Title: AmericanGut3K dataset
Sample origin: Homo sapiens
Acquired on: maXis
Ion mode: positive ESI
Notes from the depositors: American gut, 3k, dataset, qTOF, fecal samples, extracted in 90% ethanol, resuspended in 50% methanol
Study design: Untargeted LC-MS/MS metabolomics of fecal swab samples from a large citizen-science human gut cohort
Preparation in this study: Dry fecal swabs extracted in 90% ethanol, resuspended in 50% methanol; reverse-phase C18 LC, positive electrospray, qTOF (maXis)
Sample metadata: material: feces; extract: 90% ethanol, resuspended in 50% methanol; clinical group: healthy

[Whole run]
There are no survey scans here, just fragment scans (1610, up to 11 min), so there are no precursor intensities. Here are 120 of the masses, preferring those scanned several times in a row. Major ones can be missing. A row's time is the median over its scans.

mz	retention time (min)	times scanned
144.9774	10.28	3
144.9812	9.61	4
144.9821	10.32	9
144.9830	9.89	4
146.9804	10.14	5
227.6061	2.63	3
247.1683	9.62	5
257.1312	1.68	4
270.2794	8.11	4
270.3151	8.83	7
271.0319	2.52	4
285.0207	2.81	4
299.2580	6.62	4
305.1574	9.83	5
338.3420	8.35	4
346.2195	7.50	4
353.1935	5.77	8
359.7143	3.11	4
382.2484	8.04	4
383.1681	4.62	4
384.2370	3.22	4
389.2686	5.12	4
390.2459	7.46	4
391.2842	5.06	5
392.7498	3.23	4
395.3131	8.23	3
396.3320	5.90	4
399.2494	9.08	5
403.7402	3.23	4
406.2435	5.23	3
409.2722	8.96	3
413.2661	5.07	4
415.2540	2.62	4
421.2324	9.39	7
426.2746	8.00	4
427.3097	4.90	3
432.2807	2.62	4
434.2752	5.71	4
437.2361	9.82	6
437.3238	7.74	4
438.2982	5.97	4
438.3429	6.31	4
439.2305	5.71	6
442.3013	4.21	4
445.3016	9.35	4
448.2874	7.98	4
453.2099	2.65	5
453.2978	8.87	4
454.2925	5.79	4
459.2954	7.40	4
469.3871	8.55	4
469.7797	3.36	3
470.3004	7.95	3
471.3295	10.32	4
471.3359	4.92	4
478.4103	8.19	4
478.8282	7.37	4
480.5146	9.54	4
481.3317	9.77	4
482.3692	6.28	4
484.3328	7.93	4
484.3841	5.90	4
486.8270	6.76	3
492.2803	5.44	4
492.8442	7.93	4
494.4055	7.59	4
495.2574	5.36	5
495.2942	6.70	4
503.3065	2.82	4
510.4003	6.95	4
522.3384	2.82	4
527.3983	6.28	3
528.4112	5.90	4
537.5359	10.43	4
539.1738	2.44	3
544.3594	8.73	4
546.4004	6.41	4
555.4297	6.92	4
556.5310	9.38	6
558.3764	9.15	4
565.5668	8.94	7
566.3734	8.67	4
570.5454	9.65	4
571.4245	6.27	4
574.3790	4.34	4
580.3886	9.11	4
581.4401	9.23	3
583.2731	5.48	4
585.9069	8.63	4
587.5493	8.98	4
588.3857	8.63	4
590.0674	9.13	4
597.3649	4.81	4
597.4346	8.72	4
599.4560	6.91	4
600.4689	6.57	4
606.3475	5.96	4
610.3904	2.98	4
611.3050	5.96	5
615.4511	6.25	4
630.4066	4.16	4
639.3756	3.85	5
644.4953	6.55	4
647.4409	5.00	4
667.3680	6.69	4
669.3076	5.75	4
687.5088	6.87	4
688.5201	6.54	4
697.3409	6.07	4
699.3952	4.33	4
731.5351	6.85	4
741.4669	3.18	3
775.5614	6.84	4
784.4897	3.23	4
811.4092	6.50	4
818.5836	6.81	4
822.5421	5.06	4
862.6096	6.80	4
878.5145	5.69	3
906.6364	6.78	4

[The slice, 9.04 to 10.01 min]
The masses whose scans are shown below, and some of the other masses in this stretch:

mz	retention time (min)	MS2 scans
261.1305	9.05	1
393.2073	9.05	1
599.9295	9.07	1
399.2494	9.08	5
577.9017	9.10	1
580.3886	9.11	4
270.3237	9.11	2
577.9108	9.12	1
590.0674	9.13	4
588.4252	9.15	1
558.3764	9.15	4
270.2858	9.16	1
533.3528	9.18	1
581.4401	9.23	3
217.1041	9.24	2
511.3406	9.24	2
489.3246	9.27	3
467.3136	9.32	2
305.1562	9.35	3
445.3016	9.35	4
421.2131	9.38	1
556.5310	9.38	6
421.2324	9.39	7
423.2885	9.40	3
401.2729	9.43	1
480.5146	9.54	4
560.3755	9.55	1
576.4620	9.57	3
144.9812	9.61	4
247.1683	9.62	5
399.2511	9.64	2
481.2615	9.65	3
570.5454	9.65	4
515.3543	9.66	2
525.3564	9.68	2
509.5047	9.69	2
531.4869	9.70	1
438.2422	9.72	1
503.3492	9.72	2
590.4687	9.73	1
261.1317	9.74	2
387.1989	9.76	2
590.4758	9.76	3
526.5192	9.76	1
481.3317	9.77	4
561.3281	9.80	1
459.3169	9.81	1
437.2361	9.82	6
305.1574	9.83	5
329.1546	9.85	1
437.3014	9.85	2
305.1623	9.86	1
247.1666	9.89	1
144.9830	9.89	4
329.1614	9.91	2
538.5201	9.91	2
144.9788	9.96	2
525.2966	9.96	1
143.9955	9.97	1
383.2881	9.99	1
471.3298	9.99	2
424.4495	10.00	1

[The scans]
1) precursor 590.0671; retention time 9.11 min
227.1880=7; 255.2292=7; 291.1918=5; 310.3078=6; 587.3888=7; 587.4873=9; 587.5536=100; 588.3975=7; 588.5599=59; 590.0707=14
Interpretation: Reads as inorganic or metal-containing ion. A better scan would help confirm this.

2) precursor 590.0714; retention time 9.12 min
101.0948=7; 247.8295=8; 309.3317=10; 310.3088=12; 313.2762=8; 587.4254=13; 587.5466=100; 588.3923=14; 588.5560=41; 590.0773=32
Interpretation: Reads as inorganic or metal-containing ion. A better scan would help confirm this.

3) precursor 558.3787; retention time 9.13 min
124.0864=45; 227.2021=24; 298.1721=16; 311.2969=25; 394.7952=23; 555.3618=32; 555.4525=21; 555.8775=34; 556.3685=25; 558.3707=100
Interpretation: Low-mass fragments fit 124.0864 C6H10N3+.

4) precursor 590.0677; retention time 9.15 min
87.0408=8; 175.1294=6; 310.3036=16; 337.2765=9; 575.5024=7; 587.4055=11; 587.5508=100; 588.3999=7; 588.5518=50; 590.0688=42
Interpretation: Reads as inorganic or metal-containing ion.

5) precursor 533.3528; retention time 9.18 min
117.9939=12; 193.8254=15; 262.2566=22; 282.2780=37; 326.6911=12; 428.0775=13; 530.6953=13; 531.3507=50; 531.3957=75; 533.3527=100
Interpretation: No annotation.

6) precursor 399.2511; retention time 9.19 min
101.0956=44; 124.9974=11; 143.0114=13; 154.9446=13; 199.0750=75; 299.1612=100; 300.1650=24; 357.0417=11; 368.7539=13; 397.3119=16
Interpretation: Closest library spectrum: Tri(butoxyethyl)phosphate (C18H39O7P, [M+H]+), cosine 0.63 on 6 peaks; too weak to name it.

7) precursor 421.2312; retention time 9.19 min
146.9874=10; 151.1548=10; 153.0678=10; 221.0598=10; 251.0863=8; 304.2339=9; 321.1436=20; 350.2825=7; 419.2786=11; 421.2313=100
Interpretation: Tentatively Tri(butoxyethyl)phosphate, CCCCOCCOP(=O)(OCCOCCCC)OCCOCCCC (C18H39O7P, [M+Na]+).

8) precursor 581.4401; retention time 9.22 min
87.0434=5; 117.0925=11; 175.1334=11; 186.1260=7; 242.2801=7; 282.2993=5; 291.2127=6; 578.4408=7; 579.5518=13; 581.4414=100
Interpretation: Tentative composition C32H62NaO7+. A better scan would help confirm this.

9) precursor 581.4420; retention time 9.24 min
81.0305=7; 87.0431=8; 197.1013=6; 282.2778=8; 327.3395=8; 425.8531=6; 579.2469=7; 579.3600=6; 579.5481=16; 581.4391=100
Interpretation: Tentative composition C32H62NaO7+. A better scan would help confirm this.

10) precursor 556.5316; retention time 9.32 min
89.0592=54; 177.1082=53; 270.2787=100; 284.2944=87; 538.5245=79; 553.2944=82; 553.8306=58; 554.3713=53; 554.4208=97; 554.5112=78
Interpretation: Tentative composition C34H70NO4+. Some main peaks are unassigned, so the spectrum may be mixed.

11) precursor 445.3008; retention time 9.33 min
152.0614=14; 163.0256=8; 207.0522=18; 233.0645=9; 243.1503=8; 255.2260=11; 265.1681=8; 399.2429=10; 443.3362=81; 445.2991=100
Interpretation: Unknown.

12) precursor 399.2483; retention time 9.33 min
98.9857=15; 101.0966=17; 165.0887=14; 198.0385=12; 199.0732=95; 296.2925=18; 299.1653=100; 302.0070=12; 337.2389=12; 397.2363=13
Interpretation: Tentative composition C18H40O7P+.

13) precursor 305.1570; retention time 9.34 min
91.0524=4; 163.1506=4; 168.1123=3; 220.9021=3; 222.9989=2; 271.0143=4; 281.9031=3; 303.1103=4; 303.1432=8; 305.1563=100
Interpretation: Low-mass fragments fit 168.1123 C8H14N3O+.

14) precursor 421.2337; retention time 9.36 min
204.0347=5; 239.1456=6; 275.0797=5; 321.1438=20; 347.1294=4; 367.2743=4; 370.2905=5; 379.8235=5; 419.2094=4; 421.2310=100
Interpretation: Tentatively Tri(butoxyethyl)phosphate, CCCCOCCOP(=O)(OCCOCCCC)OCCOCCCC (C18H39O7P, [M+Na]+).

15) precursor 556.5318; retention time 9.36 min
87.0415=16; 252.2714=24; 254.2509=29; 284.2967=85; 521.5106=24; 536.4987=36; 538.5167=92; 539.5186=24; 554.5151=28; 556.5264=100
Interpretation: Tentatively the lipid Cer 34:0;O3 (C34H69NO4, [M+H]+).

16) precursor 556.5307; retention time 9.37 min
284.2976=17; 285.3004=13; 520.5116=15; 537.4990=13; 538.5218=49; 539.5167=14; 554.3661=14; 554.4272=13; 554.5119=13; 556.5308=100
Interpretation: The ion is C34H70NO4+.

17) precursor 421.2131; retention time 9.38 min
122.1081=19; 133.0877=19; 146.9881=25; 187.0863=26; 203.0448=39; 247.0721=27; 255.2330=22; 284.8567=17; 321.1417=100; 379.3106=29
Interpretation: No confident match or formula.

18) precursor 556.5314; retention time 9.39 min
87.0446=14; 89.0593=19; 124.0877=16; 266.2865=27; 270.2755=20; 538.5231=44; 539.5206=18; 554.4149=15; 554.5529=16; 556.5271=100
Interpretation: Tentative composition C34H70NO4+.

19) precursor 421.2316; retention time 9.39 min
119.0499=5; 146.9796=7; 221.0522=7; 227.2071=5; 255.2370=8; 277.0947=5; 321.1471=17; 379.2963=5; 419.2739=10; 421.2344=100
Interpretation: The ion is C18H39NaO7P+. A better scan would help confirm this.

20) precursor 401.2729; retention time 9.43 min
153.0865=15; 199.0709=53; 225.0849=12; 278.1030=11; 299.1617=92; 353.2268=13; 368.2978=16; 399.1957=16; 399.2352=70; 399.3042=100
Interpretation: Unassigned.

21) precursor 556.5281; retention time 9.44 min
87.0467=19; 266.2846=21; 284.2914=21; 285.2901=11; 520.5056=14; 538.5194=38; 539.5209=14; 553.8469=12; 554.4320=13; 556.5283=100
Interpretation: Ion C34H70NO4+, likely [M+H]+ of C34H69NO4; structure open.

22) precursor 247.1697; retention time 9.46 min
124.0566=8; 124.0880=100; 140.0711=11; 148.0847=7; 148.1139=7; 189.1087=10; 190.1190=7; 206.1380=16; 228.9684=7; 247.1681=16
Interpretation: Tentative composition C16H23O2+. A better scan would help confirm this.

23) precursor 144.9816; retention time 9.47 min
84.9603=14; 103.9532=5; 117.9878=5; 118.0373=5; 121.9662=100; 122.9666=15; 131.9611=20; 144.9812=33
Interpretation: Reads as inorganic or metal-containing ion.

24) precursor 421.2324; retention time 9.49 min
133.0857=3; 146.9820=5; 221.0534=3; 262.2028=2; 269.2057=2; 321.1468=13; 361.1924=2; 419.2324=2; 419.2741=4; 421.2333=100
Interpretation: Tentative composition C18H39NaO7P+. A better scan would help confirm this.

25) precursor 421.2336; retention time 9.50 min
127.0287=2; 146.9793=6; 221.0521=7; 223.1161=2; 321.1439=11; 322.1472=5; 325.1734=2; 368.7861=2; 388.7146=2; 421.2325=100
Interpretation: Tentatively Tri(butoxyethyl)phosphate, CCCCOCCOP(=O)(OCCOCCCC)OCCOCCCC (C18H39O7P, [M+Na]+).

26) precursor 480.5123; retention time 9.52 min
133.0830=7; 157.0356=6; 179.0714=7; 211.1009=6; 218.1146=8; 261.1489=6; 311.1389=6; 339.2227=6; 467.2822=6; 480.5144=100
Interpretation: Tentative composition C32H66NO+. A better scan would help confirm this.

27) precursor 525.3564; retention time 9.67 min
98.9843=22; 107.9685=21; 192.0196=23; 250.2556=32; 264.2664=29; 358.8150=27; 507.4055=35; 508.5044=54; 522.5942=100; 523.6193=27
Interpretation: No annotation.

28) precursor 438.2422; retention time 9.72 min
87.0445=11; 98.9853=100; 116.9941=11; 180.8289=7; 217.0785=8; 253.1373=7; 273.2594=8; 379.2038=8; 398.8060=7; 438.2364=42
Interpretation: Low-mass fragments fit 87.0445 C4H7O2+.

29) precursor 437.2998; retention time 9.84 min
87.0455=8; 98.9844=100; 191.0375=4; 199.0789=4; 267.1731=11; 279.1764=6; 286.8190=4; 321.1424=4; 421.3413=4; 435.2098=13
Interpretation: Tentative composition C22H46O6P+. A better scan would help confirm this.
Possible structures for C22H45O6P [M+H]+ (probability):
  10% 22-phosphonooxydocosanoic acid, O=C(O)CCCCCCCCCCCCCCCCCCCCCOP(=O)(O)O
  3% C=CC(CC)(CCCCO)CCCCOCCCCC(CC)(CC)OP(=O)(O)O
  87% other
Annotated peaks:
  m/z 267.1731 C12H28O4P+
  m/z 98.9844 H4O4P+

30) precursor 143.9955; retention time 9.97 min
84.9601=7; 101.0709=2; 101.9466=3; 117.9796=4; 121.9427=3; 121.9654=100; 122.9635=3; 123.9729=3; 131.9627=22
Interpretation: Reads as inorganic or metal-containing ion.

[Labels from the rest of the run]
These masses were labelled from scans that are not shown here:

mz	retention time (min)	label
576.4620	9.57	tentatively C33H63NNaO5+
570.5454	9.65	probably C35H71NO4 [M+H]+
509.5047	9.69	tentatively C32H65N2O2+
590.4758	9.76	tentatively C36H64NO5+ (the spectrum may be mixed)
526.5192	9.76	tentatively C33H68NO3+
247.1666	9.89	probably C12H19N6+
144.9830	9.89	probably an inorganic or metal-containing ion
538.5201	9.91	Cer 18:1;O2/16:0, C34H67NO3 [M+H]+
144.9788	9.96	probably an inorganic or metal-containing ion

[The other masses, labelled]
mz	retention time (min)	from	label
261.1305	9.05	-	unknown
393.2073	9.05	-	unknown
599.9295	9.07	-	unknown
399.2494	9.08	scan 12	tentatively C18H40O7P+
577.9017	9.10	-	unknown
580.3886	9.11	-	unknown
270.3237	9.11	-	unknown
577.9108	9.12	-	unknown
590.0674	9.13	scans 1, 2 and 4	probably an inorganic or metal-containing ion
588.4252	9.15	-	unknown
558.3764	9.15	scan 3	unknown
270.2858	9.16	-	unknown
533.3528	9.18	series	probably a PEG-type polymer or detergent, in a series 44.026 Da apart in neutral mass
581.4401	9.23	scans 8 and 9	tentatively C32H62NaO7+
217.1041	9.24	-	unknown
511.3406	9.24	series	probably a PEG-type polymer or detergent, in a series 44.026 Da apart in neutral mass
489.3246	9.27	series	probably a PEG-type polymer or detergent, in a series 44.026 Da apart in neutral mass
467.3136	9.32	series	probably a PEG-type polymer or detergent, in a series 44.026 Da apart in neutral mass
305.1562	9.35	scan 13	unknown
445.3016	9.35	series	probably a PEG-type polymer or detergent, in a series 44.026 Da apart in neutral mass
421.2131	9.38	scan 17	unknown
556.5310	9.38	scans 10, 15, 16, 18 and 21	tentatively Cer 34:0;O3, C34H69NO4 [M+H]+
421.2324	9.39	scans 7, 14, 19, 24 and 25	tentatively Tri(butoxyethyl)phosphate, C18H39O7P [M+Na]+, usually a lab contaminant
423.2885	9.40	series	probably a PEG-type polymer or detergent, in a series 44.026 Da apart in neutral mass
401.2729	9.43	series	probably a PEG-type polymer or detergent, in a series 44.026 Da apart in neutral mass
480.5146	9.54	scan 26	tentatively C32H66NO+
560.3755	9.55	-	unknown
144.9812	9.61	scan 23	probably an inorganic or metal-containing ion
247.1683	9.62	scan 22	tentatively C16H23O2+
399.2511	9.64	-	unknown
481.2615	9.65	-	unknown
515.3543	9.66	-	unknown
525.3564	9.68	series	probably a PEG-type polymer or detergent, in a series 44.026 Da apart in neutral mass
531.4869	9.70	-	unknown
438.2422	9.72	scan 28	unknown
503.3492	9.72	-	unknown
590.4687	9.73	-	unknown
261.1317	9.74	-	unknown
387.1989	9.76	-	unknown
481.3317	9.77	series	probably a PEG-type polymer or detergent, in a series 44.026 Da apart in neutral mass
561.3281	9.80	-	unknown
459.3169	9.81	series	probably a PEG-type polymer or detergent, in a series 44.026 Da apart in neutral mass
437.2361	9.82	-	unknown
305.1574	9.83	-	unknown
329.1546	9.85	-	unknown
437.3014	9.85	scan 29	tentatively C22H46O6P+, in a PEG-type series, so probably a contaminant
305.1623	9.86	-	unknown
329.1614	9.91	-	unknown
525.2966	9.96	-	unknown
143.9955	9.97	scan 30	probably an inorganic or metal-containing ion
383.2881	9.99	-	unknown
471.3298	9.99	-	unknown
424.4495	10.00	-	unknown